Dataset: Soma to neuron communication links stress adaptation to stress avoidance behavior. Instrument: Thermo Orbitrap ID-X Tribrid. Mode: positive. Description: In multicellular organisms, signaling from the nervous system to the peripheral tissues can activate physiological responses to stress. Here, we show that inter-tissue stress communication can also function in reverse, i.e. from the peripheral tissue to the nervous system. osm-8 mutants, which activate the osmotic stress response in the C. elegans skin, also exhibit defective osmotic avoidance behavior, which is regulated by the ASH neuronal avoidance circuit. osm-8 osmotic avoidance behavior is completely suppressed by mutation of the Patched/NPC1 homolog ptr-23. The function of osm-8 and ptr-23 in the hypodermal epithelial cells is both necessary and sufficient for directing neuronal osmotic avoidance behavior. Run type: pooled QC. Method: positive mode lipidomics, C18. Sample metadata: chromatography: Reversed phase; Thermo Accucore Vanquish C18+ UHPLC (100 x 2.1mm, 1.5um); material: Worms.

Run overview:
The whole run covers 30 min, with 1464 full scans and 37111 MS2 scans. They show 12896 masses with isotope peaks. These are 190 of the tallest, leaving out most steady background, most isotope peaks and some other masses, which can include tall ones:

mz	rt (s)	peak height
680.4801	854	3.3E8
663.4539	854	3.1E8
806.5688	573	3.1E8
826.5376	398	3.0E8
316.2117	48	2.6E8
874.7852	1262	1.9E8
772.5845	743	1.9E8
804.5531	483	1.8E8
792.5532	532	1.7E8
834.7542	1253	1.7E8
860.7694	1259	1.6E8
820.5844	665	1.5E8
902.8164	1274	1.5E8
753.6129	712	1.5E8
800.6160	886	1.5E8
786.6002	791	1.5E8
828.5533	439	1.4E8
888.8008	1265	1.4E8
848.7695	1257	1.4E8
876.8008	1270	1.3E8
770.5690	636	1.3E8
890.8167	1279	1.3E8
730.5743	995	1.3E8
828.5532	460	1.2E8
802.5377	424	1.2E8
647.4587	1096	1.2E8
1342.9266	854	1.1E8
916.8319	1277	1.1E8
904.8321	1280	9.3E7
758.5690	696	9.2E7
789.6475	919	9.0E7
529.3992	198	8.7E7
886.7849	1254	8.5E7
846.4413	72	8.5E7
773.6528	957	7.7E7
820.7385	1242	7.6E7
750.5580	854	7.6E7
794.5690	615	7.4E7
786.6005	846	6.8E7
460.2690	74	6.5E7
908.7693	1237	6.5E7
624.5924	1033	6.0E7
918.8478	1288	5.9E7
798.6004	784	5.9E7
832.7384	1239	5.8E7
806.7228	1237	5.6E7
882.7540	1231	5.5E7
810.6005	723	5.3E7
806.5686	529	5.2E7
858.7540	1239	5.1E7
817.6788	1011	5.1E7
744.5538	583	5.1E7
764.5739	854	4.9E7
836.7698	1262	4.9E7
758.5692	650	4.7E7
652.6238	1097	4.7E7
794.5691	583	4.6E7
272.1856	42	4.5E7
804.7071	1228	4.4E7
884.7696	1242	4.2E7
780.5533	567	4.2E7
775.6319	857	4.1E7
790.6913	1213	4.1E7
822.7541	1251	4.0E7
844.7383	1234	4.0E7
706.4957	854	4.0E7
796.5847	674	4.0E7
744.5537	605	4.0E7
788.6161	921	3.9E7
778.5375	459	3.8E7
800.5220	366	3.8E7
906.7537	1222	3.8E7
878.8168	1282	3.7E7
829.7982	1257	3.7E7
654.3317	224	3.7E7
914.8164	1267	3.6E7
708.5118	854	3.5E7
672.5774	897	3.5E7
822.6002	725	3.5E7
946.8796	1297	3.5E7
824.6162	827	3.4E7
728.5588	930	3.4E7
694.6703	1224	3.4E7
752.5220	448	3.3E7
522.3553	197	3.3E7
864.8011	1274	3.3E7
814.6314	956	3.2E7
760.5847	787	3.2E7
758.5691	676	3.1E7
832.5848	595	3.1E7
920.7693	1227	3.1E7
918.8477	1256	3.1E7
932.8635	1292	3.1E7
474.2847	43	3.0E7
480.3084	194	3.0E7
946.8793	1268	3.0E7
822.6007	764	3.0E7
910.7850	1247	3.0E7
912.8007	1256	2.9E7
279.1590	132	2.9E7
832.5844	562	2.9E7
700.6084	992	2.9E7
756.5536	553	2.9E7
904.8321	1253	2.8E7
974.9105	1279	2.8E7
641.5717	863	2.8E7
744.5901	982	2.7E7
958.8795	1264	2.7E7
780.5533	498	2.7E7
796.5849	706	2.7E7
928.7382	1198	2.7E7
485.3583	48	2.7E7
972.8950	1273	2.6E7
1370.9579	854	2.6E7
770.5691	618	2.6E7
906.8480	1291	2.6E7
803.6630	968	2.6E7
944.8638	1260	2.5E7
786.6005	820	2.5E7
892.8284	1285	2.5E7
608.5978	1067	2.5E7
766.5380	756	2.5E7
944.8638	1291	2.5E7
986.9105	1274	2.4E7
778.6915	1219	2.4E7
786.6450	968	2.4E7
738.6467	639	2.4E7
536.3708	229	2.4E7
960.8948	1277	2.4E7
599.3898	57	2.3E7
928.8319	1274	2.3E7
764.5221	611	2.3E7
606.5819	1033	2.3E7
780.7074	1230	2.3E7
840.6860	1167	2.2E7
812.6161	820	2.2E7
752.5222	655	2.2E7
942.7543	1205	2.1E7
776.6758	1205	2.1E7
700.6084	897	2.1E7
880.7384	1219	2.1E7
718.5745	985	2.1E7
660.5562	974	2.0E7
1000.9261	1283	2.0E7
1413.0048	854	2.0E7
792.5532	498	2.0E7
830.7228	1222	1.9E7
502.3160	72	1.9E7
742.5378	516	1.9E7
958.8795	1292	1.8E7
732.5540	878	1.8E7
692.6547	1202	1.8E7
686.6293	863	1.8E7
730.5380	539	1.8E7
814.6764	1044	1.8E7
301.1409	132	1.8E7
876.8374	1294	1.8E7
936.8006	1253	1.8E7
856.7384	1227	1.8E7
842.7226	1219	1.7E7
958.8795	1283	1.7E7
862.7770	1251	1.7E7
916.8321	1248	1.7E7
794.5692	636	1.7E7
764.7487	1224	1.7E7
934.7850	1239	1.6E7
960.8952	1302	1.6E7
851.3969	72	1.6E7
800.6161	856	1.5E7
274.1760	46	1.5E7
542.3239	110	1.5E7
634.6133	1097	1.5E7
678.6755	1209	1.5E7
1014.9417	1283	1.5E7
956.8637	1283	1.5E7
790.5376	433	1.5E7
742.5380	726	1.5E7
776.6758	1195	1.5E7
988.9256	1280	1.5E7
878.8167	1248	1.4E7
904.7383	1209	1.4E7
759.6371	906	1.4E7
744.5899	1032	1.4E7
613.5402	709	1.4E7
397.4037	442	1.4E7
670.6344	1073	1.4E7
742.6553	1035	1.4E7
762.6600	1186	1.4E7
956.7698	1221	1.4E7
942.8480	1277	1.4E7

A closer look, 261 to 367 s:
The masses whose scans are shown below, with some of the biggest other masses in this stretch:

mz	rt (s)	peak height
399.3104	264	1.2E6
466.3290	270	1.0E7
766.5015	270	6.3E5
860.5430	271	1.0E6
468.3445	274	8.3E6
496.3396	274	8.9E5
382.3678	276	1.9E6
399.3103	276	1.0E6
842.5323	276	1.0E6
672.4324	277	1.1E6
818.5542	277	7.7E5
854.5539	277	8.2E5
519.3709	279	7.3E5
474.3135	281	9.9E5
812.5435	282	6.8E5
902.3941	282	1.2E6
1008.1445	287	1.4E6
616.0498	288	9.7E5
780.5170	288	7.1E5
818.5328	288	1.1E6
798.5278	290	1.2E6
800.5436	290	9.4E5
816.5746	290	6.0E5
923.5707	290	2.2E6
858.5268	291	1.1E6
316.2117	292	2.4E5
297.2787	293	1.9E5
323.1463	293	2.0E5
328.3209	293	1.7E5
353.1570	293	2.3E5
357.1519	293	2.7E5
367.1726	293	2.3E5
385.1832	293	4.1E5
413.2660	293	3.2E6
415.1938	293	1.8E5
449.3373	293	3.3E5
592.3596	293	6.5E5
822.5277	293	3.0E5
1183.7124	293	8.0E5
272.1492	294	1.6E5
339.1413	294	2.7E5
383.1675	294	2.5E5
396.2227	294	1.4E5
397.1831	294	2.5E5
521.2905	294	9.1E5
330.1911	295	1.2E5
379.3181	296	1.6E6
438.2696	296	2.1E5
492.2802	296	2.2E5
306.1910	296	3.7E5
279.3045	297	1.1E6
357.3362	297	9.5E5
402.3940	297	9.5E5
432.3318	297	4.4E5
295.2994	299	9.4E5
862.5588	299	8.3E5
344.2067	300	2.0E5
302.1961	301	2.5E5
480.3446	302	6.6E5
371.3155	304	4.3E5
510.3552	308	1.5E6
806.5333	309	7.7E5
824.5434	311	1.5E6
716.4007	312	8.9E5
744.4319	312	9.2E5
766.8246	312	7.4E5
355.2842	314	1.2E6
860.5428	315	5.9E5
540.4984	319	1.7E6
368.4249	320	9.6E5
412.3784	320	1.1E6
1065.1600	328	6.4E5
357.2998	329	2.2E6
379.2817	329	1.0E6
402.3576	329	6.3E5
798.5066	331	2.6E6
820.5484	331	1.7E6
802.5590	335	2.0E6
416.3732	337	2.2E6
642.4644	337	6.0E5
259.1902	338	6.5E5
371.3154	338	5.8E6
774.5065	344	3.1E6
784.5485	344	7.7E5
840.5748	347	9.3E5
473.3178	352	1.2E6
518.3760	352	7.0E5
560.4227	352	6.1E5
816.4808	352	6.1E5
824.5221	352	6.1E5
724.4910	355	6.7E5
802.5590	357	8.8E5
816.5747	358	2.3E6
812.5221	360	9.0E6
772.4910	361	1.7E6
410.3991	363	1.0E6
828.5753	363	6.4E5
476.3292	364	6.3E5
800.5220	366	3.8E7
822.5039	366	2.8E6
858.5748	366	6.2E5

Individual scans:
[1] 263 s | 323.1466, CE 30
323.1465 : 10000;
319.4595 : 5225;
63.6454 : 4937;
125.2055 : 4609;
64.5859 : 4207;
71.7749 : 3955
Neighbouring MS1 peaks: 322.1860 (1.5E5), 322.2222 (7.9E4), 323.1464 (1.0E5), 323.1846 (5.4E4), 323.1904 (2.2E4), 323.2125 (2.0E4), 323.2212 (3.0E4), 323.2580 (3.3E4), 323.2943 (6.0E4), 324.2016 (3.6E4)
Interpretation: Tentative composition C15H24NaO6+. Another ion of the same compound would help confirm this. Some main peaks are unassigned, so the spectrum may be mixed. The spectrum may be mixed.

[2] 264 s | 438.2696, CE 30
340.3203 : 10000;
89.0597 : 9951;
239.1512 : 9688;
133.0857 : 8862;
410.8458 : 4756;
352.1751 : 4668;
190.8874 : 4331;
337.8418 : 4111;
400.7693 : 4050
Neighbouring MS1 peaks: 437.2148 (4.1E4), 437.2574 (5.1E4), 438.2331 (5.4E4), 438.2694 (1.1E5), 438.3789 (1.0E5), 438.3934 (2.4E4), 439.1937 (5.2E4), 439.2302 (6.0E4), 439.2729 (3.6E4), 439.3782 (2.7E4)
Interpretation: Tentative composition C20H40NO9+. Another ion of the same compound would help confirm this. The spectrum may be mixed.

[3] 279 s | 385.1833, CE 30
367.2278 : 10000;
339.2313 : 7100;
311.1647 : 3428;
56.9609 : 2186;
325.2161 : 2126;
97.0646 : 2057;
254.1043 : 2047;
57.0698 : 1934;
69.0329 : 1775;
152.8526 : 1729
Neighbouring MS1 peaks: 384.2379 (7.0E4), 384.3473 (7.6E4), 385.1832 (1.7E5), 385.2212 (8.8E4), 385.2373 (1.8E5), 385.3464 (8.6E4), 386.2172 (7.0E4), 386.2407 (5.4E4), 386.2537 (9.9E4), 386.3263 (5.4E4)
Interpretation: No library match. No formula scored well. Fragments with one fitting formula: 97.0646 C6H9O+, 57.0698 C4H9+. The spectrum may be mixed.

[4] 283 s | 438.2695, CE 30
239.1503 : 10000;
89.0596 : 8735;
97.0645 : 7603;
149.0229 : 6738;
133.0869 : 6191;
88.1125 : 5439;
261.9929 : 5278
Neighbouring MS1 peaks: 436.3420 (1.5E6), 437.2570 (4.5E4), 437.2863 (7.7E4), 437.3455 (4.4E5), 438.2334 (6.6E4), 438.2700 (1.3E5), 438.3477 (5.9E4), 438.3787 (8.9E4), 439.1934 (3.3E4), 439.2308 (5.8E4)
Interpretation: Tentative composition C20H40NO9+. Another ion of the same compound would help confirm this. The spectrum may be mixed.
Peak assignments: 88.1125 = C5H14N+; 89.0596 = C4H9O2+; 97.0645 = C6H9O+; 149.0229 = C8H5O3+; 239.1503 = C13H21NO3+•

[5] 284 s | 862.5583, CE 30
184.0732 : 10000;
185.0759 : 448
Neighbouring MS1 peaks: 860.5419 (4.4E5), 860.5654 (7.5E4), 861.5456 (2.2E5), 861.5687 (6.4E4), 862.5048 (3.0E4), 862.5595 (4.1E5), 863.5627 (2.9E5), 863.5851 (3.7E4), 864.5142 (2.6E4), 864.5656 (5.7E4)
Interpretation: Tentative composition C48H81NO10P+. Class: Glycerophospholipids.
Peak assignments: 184.0732 = C5H15NO4P+
Candidates for C48H80NO10P [M+H]+, with the chance of each: CCCCCC=CCC=CCC=CC=CC(=O)CCCC(=O)OC(COC(=O)CCCCCCCCc1oc(CCCCC)c(C)c1C)COP(=O)([O-])OCC[N+](C)(C)C, p=0.04; CCCCCC=CCC=CCC=CC=CC(=O)CCCC(=O)OC(COC(=O)CCCCCCCCCCc1oc(CCC)c(C)c1C)COP(=O)([O-])OCC[N+](C)(C)C, p=0.04; CCC=CC(O)CC=CC=CCC=CCC=CCCCC(=O)OC(COC(=O)CCCCCCCCc1oc(CCCCC)c(C)c1C)COP(=O)([O-])OCC[N+](C)(C)C, p=0.03; CCCCCC=CCC=CCC=CC=CC(=O)CCCC(=O)OCC(COP(=O)([O-])OCC[N+](C)(C)C)OC(=O)CCCCCCCCc1oc(CCCCC)c(C)c1C, p=0.03; something else, p=0.86

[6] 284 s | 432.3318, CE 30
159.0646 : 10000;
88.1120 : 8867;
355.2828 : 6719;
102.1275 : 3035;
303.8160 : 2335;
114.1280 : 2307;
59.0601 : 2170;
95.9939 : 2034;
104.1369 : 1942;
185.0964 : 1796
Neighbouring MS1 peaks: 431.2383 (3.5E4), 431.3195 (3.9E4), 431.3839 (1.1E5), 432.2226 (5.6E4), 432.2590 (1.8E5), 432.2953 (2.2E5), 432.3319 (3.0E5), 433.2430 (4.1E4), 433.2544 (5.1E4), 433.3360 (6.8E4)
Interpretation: The ion is C23H46NO6+.
Peak assignments: 159.0646 = C7H11O4+; 185.0964 = C13H13O+; 355.2828 = C21H39O4+ (C2H7NO2 lost)

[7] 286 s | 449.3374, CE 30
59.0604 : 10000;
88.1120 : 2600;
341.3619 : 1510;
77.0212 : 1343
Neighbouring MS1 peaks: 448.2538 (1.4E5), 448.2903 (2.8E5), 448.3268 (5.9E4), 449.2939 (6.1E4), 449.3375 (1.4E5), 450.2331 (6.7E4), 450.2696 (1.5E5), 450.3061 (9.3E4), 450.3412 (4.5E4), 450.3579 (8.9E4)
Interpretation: Tentative composition C26H45N2O4+. A better scan would help confirm this. The spectrum may be mixed.
Peak assignments: 59.0604 = C2H7N2+; 88.1120 = C5H14N+

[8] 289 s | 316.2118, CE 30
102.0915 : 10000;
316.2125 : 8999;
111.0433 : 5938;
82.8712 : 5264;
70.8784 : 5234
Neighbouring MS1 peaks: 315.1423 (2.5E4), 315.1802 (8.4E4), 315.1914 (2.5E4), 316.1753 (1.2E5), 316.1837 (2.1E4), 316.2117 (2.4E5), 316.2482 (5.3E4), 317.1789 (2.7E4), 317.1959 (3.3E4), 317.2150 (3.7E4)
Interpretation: Tentative composition C16H30NO5+.
Peak assignments: 102.0915 = C5H12NO+; 111.0433 = C6H7O2+; 316.2125 = C16H30NO5+ precursor

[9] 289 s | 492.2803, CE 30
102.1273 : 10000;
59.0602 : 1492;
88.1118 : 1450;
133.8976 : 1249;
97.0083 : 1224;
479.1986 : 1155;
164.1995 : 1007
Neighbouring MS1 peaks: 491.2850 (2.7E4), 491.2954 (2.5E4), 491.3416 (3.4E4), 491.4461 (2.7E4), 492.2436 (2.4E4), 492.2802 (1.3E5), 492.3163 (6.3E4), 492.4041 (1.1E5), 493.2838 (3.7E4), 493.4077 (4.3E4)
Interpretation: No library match. No formula scored well. Fragments with one fitting formula: 102.1273 C6H16N+, 88.1118 C5H14N+, 59.0602 C2H7N2+. The spectrum may be mixed.

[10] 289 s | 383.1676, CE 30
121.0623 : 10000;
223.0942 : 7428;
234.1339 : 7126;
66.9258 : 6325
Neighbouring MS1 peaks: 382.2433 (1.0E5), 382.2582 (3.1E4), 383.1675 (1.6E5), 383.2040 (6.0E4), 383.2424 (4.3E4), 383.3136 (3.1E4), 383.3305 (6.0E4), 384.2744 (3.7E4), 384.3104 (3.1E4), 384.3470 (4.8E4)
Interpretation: Tentative composition C17H28NaO8+. Another ion of the same compound would help confirm this. The spectrum may be mixed.
Peak assignments: 121.0623 = C6H10NaO+; 223.0942 = C10H16NaO4+ (C7H12O4 lost)

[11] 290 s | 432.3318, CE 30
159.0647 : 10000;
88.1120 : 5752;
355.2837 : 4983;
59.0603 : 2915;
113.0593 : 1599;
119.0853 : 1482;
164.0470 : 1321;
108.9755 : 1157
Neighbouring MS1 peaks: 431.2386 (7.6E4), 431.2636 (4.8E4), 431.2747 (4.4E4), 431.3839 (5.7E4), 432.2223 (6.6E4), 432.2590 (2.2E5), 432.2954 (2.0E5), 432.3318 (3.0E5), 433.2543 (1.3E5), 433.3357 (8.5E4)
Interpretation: The ion is C23H46NO6+.
Peak assignments: 113.0593 = C6H9O2+; 119.0853 = C9H11+; 159.0647 = C7H11O4+; 164.0470 = C9H8O3+•; 355.2837 = C21H39O4+ (C2H7NO2 lost)

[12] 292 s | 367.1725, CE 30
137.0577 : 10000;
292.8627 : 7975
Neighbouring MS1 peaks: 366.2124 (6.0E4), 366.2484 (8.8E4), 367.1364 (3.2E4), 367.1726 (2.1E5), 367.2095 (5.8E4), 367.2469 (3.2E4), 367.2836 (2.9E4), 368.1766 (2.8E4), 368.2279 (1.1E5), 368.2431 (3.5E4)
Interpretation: The ion is C17H28NaO7+. Another ion of the same compound would help confirm this.
Peak assignments: 137.0577 = C6H10NaO2+

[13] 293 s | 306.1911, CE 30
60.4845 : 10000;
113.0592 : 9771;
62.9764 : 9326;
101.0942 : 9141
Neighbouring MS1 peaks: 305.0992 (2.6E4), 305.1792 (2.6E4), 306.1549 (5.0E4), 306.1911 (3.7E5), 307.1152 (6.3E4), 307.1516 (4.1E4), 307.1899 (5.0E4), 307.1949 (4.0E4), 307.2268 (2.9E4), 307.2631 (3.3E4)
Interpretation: Tentative composition C14H28NO6+. A better scan would help confirm this. Some main peaks are unassigned, so the spectrum may be mixed.

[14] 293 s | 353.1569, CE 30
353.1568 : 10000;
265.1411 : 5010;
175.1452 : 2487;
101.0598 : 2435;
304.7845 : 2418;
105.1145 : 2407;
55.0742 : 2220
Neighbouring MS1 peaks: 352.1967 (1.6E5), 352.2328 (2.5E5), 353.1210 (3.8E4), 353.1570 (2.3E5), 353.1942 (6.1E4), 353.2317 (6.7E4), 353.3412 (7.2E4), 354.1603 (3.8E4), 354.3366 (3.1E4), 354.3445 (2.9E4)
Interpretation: Tentative composition C16H26NaO7+. The spectrum may be mixed.
Peak assignments: 101.0598 = C5H9O2+; 265.1411 = C13H22NaO4+ (C3H4O3 lost); 353.1568 = C16H26NaO7+ precursor

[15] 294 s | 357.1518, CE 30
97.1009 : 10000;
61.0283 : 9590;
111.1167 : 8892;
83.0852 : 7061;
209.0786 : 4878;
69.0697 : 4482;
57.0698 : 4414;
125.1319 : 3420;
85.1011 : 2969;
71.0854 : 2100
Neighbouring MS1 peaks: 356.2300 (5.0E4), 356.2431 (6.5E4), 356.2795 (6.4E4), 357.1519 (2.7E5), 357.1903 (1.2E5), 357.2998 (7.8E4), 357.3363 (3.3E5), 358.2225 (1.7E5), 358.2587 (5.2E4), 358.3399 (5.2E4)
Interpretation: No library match. Tentative formulas, best first: C15H26NaO8+ 0.37. Fragments with one fitting formula: 125.1319 C9H17+, 111.1167 C8H15+, 97.1009 C7H13+, 85.1011 C6H13+, 83.0852 C6H11+, 71.0854 C5H11+, 69.0697 C5H9+, 61.0283 C2H5O2+, 57.0698 C4H9+. The spectrum may be mixed.

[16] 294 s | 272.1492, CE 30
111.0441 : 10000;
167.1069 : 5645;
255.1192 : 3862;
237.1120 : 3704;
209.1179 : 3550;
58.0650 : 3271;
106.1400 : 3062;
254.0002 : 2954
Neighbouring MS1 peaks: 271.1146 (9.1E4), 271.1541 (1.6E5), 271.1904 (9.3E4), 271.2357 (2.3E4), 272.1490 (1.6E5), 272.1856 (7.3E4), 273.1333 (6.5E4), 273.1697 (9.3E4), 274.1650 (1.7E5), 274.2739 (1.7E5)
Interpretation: Tentative composition C13H22NO5+.
Peak assignments: 111.0441 = C6H7O2+ (C7H15NO3 lost); 167.1069 = C10H15O2+ (C3H7NO3 lost); 209.1179 = C12H17O3+ (CH5NO2 lost); 237.1120 = C13H17O4+ (H2O + NH3 lost)

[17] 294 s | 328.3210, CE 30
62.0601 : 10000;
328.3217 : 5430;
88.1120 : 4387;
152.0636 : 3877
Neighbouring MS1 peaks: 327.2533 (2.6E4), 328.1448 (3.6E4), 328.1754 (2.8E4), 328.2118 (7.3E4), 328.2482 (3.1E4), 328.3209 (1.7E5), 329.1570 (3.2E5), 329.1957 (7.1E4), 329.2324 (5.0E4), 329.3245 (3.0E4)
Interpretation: The ion is C20H42NO2+.
Peak assignments: 62.0601 = C2H8NO+; 88.1120 = C5H14N+; 328.3217 = C20H42NO2+ precursor
Candidates for C20H41NO2 [M+H]+, with the chance of each: NAE 18:0, CCCCCCCCCCCCCCCCCC(=O)NCCO, p=0.26; something else, p=0.74

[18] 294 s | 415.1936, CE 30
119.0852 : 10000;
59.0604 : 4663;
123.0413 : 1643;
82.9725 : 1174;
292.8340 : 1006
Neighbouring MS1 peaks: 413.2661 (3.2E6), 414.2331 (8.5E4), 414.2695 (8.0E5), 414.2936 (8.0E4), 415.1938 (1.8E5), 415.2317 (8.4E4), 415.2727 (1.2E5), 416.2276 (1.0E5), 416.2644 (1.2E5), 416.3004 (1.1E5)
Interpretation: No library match. Tentative formulas, best first: C16H27N6O7+ 0.29. Fragments with one fitting formula: 119.0852 C9H11+, 59.0604 C2H7N2+. The spectrum may be mixed.

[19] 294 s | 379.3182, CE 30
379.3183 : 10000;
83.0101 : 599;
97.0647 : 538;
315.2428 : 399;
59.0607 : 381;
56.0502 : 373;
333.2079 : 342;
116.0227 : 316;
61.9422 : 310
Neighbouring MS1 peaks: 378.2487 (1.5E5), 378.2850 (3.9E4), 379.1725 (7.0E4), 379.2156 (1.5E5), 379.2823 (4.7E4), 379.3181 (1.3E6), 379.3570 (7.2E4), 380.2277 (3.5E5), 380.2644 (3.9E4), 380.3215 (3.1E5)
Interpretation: The ion is C22H44NaO3+. Another ion of the same compound would help confirm this.

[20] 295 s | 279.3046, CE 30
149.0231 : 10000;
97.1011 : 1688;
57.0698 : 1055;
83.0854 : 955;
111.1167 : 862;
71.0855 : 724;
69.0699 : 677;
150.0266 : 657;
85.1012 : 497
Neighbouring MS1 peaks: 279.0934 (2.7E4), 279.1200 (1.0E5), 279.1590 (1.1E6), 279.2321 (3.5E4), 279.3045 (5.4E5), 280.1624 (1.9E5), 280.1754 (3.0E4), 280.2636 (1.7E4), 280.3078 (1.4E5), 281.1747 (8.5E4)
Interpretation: The ion is C20H39+. A better scan would help confirm this. Some main peaks are unassigned, so the spectrum may be mixed. The spectrum may be mixed.

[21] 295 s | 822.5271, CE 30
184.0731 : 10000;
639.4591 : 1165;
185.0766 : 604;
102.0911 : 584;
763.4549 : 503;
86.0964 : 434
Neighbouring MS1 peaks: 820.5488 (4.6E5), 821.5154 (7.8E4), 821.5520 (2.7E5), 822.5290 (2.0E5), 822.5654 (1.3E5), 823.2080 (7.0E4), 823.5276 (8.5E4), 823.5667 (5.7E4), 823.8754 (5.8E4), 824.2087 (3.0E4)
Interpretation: Tentative composition C45H77NO10P+. The spectrum may be mixed.
Peak assignments: 86.0964 = C5H12N+; 102.0911 = C5H12NO+; 184.0731 = C5H15NO4P+; 763.4549 = C42H68O10P+ (C3H9N lost)

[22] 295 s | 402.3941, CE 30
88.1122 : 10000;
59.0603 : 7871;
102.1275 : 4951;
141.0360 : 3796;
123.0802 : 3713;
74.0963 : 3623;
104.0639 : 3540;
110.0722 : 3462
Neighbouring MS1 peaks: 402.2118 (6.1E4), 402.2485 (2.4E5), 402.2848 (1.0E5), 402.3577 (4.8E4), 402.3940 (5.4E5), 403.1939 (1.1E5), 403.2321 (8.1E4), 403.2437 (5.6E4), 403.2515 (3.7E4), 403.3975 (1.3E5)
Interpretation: Tentative composition C24H52NO3+. A better scan would help confirm this. The spectrum may be mixed.
Peak assignments: 74.0963 = C4H12N+; 88.1122 = C5H14N+; 102.1275 = C6H16N+; 123.0802 = C8H11O+

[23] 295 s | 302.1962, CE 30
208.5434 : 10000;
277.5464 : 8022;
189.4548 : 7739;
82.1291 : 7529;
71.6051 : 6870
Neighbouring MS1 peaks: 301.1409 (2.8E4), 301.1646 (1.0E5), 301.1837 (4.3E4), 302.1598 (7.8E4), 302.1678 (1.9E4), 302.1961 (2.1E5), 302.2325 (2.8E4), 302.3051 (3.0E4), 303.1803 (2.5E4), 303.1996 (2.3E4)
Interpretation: Tentative composition C15H28NO5+. A better scan would help confirm this. Some main peaks are unassigned, so the spectrum may be mixed.

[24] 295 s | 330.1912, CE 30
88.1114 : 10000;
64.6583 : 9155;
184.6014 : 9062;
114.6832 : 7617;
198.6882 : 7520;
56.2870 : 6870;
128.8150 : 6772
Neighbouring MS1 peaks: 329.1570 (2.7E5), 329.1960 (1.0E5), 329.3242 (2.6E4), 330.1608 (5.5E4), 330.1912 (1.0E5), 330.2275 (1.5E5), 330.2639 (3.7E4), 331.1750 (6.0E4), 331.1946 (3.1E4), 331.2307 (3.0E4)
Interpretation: Tentative composition C16H28NO6+. A better scan would help confirm this. Some main peaks are unassigned, so the spectrum may be mixed. The spectrum may be mixed.

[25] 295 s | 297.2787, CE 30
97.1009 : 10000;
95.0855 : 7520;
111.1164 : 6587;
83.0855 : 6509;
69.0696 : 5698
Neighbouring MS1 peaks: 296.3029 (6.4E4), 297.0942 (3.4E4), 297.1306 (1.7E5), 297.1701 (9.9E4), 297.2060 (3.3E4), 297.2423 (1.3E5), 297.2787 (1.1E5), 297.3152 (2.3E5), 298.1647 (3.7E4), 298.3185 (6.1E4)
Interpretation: Likely formula C19H36O2 ([M+H]+, ion C19H37O2+). The spectrum may be mixed.
Peak assignments: 69.0696 = C5H9+; 83.0855 = C6H11+; 95.0855 = C7H11+; 97.1009 = C7H13+; 111.1164 = C8H15+ (C11H22O2 lost)
Candidates, with the chance of each: 11Z-Heptadecenyl acetate, CCCCCC=CCCCCCCCCCCOC(C)=O as [M+H]+, p=0.08; 13-hydroxynonadecanoic acid, CCCCCCC(O)CCCCCCCCCCCC(=O)O as [M+H-H2O]+, p=0.06; methyl (E)-2,3-dimethylhexadec-2-enoate, CCCCCCCCCCCCCC(C)=C(C)C(=O)OC as [M+H]+, p=0.06; something else, p=0.80

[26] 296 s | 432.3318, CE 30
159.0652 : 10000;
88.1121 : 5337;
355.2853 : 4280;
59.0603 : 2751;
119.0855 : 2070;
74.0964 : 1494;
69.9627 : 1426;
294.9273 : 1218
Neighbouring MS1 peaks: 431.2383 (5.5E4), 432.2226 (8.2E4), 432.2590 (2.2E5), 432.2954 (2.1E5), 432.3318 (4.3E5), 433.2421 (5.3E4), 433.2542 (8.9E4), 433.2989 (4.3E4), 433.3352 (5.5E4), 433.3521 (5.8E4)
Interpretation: The ion is C23H46NO6+.
Peak assignments: 119.0855 = C9H11+; 159.0652 = C7H11O4+

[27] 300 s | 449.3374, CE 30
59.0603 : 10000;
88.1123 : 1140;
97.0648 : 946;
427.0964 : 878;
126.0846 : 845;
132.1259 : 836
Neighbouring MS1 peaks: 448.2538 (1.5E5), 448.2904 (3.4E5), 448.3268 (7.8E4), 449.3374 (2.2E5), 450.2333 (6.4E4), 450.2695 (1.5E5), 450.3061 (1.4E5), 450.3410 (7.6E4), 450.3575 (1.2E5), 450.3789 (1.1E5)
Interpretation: Tentative composition C26H45N2O4+. A better scan would help confirm this.
Peak assignments: 59.0603 = C2H7N2+; 88.1123 = C5H14N+; 97.0648 = C6H9O+

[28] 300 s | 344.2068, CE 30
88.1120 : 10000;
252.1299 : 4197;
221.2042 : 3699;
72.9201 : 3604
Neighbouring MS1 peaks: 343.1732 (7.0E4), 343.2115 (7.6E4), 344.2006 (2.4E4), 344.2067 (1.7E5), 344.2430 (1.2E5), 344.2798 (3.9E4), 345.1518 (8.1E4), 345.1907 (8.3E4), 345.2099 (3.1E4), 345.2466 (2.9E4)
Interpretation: Tentative composition C17H30NO6+. Another ion of the same compound would help confirm this. Some main peaks are unassigned, so the spectrum may be mixed. The spectrum may be mixed.

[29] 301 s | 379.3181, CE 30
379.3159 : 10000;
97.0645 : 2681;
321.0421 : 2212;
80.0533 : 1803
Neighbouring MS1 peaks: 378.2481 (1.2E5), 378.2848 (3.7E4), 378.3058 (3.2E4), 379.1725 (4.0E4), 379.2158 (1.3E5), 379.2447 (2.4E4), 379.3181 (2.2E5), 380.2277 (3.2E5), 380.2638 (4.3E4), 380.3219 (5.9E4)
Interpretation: The ion is C22H44NaO3+. Another ion of the same compound would help confirm this.

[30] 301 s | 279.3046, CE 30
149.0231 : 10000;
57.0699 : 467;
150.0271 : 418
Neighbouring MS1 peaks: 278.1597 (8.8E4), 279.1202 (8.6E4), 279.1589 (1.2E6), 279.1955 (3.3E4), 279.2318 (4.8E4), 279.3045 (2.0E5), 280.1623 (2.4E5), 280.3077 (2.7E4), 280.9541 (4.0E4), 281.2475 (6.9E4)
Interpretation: The ion is C20H39+. A better scan would help confirm this. Some main peaks are unassigned, so the spectrum may be mixed. The spectrum may be mixed.

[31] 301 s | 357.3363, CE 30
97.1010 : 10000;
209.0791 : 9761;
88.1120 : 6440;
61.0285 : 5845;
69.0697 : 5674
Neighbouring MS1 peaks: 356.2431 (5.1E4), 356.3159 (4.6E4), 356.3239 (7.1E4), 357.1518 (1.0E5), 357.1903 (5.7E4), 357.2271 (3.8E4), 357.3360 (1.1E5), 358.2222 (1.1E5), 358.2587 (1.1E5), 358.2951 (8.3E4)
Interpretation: Tentative composition C22H45O3+. The spectrum may be mixed.
Peak assignments: 61.0285 = C2H5O2+; 69.0697 = C5H9+; 97.1010 = C7H13+
Candidates for C22H44O3 [M+H]+, with the chance of each: 9-hydroxydocosanoic acid, CCCCCCCCCCCCCC(O)CCCCCCCC(=O)O, p=0.11; 13-hydroxydocosanoic acid, CCCCCCCCCC(O)CCCCCCCCCCCC(=O)O, p=0.06; [7-(3,7-dimethyloctoxy)-3,7-dimethyloctyl] acetate, CC(=O)OCCC(C)CCCC(C)(C)OCCC(C)CCCC(C)C, p=0.05; something else, p=0.78

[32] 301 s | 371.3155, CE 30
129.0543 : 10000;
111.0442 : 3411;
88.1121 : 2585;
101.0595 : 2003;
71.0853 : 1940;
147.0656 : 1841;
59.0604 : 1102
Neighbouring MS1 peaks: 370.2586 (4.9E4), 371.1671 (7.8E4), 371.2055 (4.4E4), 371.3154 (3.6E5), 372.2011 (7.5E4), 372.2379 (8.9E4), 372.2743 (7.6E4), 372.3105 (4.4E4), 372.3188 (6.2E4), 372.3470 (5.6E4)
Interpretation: [M+H]+ of C22H42O4; best candidate, uncertain: Di(2-ethylhexyl) adipate, CCCCC(CC)COC(=O)CCCCC(=O)OCC(CC)CCCC. Class: Fatty Acyls.
Peak assignments: 71.0853 = C5H11+; 101.0595 = C5H9O2+; 111.0442 = C6H7O2+; 129.0543 = C6H9O3+; 147.0656 = C6H11O4+
Candidates for C22H42O4 [M+H]+, with the chance of each: Di(2-ethylhexyl) adipate, CCCCC(CC)COC(=O)CCCCC(=O)OCC(CC)CCCC, p=0.55; Dioctyl adipate, CCCCCCCCOC(=O)CCCCC(=O)OCCCCCCCC, p=0.12; bis(6-methylheptyl) hexanedioate, CC(C)CCCCCOC(=O)CCCCC(=O)OCCCCCC(C)C, p=0.04; something else, p=0.29

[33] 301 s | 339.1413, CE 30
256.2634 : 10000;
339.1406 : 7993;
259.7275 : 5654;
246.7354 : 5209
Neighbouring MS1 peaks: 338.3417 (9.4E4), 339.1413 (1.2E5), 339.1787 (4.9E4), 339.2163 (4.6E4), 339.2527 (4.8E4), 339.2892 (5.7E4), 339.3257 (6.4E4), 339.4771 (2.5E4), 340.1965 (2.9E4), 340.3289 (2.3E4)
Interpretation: The ion is C15H24NaO7+. Another ion of the same compound would help confirm this. Some main peaks are unassigned, so the spectrum may be mixed. The spectrum may be mixed.

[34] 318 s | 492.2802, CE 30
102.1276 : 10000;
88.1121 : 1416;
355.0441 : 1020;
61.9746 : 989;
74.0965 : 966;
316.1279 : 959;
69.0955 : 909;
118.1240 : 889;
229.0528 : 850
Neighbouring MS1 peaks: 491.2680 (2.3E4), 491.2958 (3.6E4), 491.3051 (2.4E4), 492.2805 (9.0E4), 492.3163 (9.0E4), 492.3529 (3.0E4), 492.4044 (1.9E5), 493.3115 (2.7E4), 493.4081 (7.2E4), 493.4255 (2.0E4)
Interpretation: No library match. No formula scored well. Fragments with one fitting formula: 102.1276 C6H16N+, 88.1121 C5H14N+, 74.0965 C4H12N+. The spectrum may be mixed.

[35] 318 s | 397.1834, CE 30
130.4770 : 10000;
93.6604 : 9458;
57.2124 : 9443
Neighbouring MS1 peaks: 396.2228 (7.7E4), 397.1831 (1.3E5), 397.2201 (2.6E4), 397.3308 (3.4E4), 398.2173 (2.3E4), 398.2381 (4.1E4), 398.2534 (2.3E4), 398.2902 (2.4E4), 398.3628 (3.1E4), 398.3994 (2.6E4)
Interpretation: The ion is C18H30NaO8+. A better scan would help confirm this. Some main peaks are unassigned, so the spectrum may be mixed. The spectrum may be mixed.

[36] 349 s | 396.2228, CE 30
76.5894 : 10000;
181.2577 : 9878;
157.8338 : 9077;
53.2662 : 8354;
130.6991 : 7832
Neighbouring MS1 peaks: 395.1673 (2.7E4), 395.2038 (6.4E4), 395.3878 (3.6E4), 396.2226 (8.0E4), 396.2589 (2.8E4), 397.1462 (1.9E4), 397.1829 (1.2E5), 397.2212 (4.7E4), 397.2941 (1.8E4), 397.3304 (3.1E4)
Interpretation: The ion is C17H34NO9+. Another ion of the same compound would help confirm this. Some main peaks are unassigned, so the spectrum may be mixed.

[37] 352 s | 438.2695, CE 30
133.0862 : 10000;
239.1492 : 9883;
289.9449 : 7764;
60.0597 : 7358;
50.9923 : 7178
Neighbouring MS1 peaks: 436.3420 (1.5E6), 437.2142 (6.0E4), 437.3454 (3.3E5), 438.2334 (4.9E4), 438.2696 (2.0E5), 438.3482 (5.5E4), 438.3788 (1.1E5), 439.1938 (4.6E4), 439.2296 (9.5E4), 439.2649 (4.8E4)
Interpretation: Tentative composition C20H40NO9+. A better scan would help confirm this. Some main peaks are unassigned, so the spectrum may be mixed. The spectrum may be mixed.

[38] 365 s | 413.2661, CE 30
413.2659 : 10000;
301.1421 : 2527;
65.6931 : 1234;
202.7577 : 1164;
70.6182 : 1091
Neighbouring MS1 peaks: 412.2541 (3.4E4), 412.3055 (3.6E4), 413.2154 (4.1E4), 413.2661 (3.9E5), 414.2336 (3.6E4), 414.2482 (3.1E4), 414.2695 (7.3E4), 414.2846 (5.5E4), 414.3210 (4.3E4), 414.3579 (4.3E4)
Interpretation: The ion is C24H38NaO4+. A better scan would help confirm this.

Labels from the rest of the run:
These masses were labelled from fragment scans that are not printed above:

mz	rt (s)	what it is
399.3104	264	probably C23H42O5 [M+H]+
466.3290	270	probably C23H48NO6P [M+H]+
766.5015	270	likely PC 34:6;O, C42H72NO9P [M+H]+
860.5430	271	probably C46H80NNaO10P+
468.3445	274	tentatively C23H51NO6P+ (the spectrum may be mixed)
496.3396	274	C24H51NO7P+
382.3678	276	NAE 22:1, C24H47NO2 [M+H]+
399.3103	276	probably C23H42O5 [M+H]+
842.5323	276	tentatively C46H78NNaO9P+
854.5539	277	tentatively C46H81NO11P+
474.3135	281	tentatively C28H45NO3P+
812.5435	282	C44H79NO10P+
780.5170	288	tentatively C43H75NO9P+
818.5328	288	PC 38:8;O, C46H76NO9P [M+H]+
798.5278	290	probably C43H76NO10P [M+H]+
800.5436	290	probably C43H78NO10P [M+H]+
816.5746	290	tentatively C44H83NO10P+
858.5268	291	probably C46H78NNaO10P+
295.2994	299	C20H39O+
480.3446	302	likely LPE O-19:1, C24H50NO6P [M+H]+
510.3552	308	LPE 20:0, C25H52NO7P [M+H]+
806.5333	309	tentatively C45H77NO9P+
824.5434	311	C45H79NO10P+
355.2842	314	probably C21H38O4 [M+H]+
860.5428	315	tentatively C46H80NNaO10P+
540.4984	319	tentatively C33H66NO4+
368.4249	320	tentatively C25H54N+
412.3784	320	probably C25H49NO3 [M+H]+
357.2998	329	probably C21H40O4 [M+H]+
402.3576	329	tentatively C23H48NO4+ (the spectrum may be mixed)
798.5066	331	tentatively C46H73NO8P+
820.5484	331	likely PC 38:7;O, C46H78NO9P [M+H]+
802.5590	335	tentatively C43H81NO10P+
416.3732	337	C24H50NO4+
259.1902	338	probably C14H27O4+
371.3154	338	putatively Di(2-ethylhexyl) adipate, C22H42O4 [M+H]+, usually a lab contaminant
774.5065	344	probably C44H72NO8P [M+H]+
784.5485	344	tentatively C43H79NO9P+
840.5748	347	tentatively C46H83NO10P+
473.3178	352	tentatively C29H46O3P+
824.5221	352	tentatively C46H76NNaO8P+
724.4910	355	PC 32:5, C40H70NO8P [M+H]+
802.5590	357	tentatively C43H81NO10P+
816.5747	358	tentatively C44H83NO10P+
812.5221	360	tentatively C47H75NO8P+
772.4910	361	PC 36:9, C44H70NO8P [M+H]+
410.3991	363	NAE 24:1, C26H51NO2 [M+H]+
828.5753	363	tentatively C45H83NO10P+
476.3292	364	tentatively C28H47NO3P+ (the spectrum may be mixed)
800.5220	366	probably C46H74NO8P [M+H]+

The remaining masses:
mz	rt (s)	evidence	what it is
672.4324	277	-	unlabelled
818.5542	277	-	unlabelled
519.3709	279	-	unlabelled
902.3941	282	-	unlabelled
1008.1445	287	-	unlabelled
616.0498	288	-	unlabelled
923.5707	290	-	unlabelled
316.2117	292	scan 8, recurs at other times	tentatively C16H30NO5+ (perhaps background, or a peak's tail)
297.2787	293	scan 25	probably C19H36O2 [M+H]+ (the spectrum may be mixed)
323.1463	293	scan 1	tentatively C15H24NaO6+ (the spectrum may be mixed)
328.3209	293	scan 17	C20H42NO2+
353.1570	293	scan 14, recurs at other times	tentatively C16H26NaO7+ (the spectrum may be mixed) (perhaps background, or a peak's tail)
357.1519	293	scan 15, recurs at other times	unlabelled (perhaps background, or a peak's tail)
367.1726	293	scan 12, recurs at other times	probably C17H28NaO7+ (perhaps background, or a peak's tail)
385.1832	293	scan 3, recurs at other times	unlabelled (perhaps background, or a peak's tail)
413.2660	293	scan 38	probably C24H38NaO4+
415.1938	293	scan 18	unlabelled
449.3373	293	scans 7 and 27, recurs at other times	tentatively C26H45N2O4+ (the spectrum may be mixed) (perhaps background, or a peak's tail)
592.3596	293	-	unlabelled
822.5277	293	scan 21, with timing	tentatively C45H77NO10P+ (the spectrum may be mixed), though it may just be [M+Na]+ of the molecule that gives 800.5436 (C43H78NO10P)
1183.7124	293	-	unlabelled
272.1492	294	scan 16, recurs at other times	tentatively C13H22NO5+ (perhaps background, or a peak's tail)
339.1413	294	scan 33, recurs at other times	probably C15H24NaO7+ (the spectrum may be mixed) (perhaps background, or a peak's tail)
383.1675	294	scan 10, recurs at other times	tentatively C17H28NaO8+ (the spectrum may be mixed) (perhaps background, or a peak's tail)
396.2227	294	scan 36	probably C17H34NO9+ (the spectrum may be mixed)
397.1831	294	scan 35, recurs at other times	probably C18H30NaO8+ (the spectrum may be mixed) (perhaps background, or a peak's tail)
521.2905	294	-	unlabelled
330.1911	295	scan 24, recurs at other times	tentatively C16H28NO6+ (the spectrum may be mixed) (perhaps background, or a peak's tail)
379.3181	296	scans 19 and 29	probably C22H44NaO3+
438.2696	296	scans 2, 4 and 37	tentatively C20H40NO9+ (the spectrum may be mixed)
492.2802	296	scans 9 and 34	unlabelled
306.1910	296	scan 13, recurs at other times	tentatively C14H28NO6+ (the spectrum may be mixed) (perhaps background, or a peak's tail)
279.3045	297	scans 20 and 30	probably C20H39+ (the spectrum may be mixed)
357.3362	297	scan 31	tentatively C22H45O3+ (the spectrum may be mixed)
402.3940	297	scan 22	tentatively C24H52NO3+ (the spectrum may be mixed)
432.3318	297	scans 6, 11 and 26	C23H46NO6+
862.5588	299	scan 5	tentatively C48H81NO10P+
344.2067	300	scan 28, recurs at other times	tentatively C17H30NO6+ (the spectrum may be mixed) (perhaps background, or a peak's tail)
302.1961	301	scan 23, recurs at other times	tentatively C15H28NO5+ (the spectrum may be mixed) (perhaps background, or a peak's tail)
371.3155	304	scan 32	tentatively Di(2-ethylhexyl) adipate, C22H42O4 [M+H]+, usually a lab contaminant
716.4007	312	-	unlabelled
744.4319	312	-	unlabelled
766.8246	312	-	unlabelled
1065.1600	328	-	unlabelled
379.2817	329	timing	probably [M+Na]+ of the molecule that gives 357.2998 (C21H40O4)
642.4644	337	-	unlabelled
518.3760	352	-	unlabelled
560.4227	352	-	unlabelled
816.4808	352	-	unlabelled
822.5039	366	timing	probably [M+Na]+ of the molecule that gives 800.5220 (C46H74NO8P)
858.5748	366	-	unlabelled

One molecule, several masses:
- At 329 s, 2 masses probably come from one molecule, C21H40O4: 357.2998 [M+H]+ and 379.2817 [M+Na]+.
- At 366 s, 2 masses probably come from one molecule, C46H74NO8P: 800.5220 [M+H]+ and 822.5039 [M+Na]+.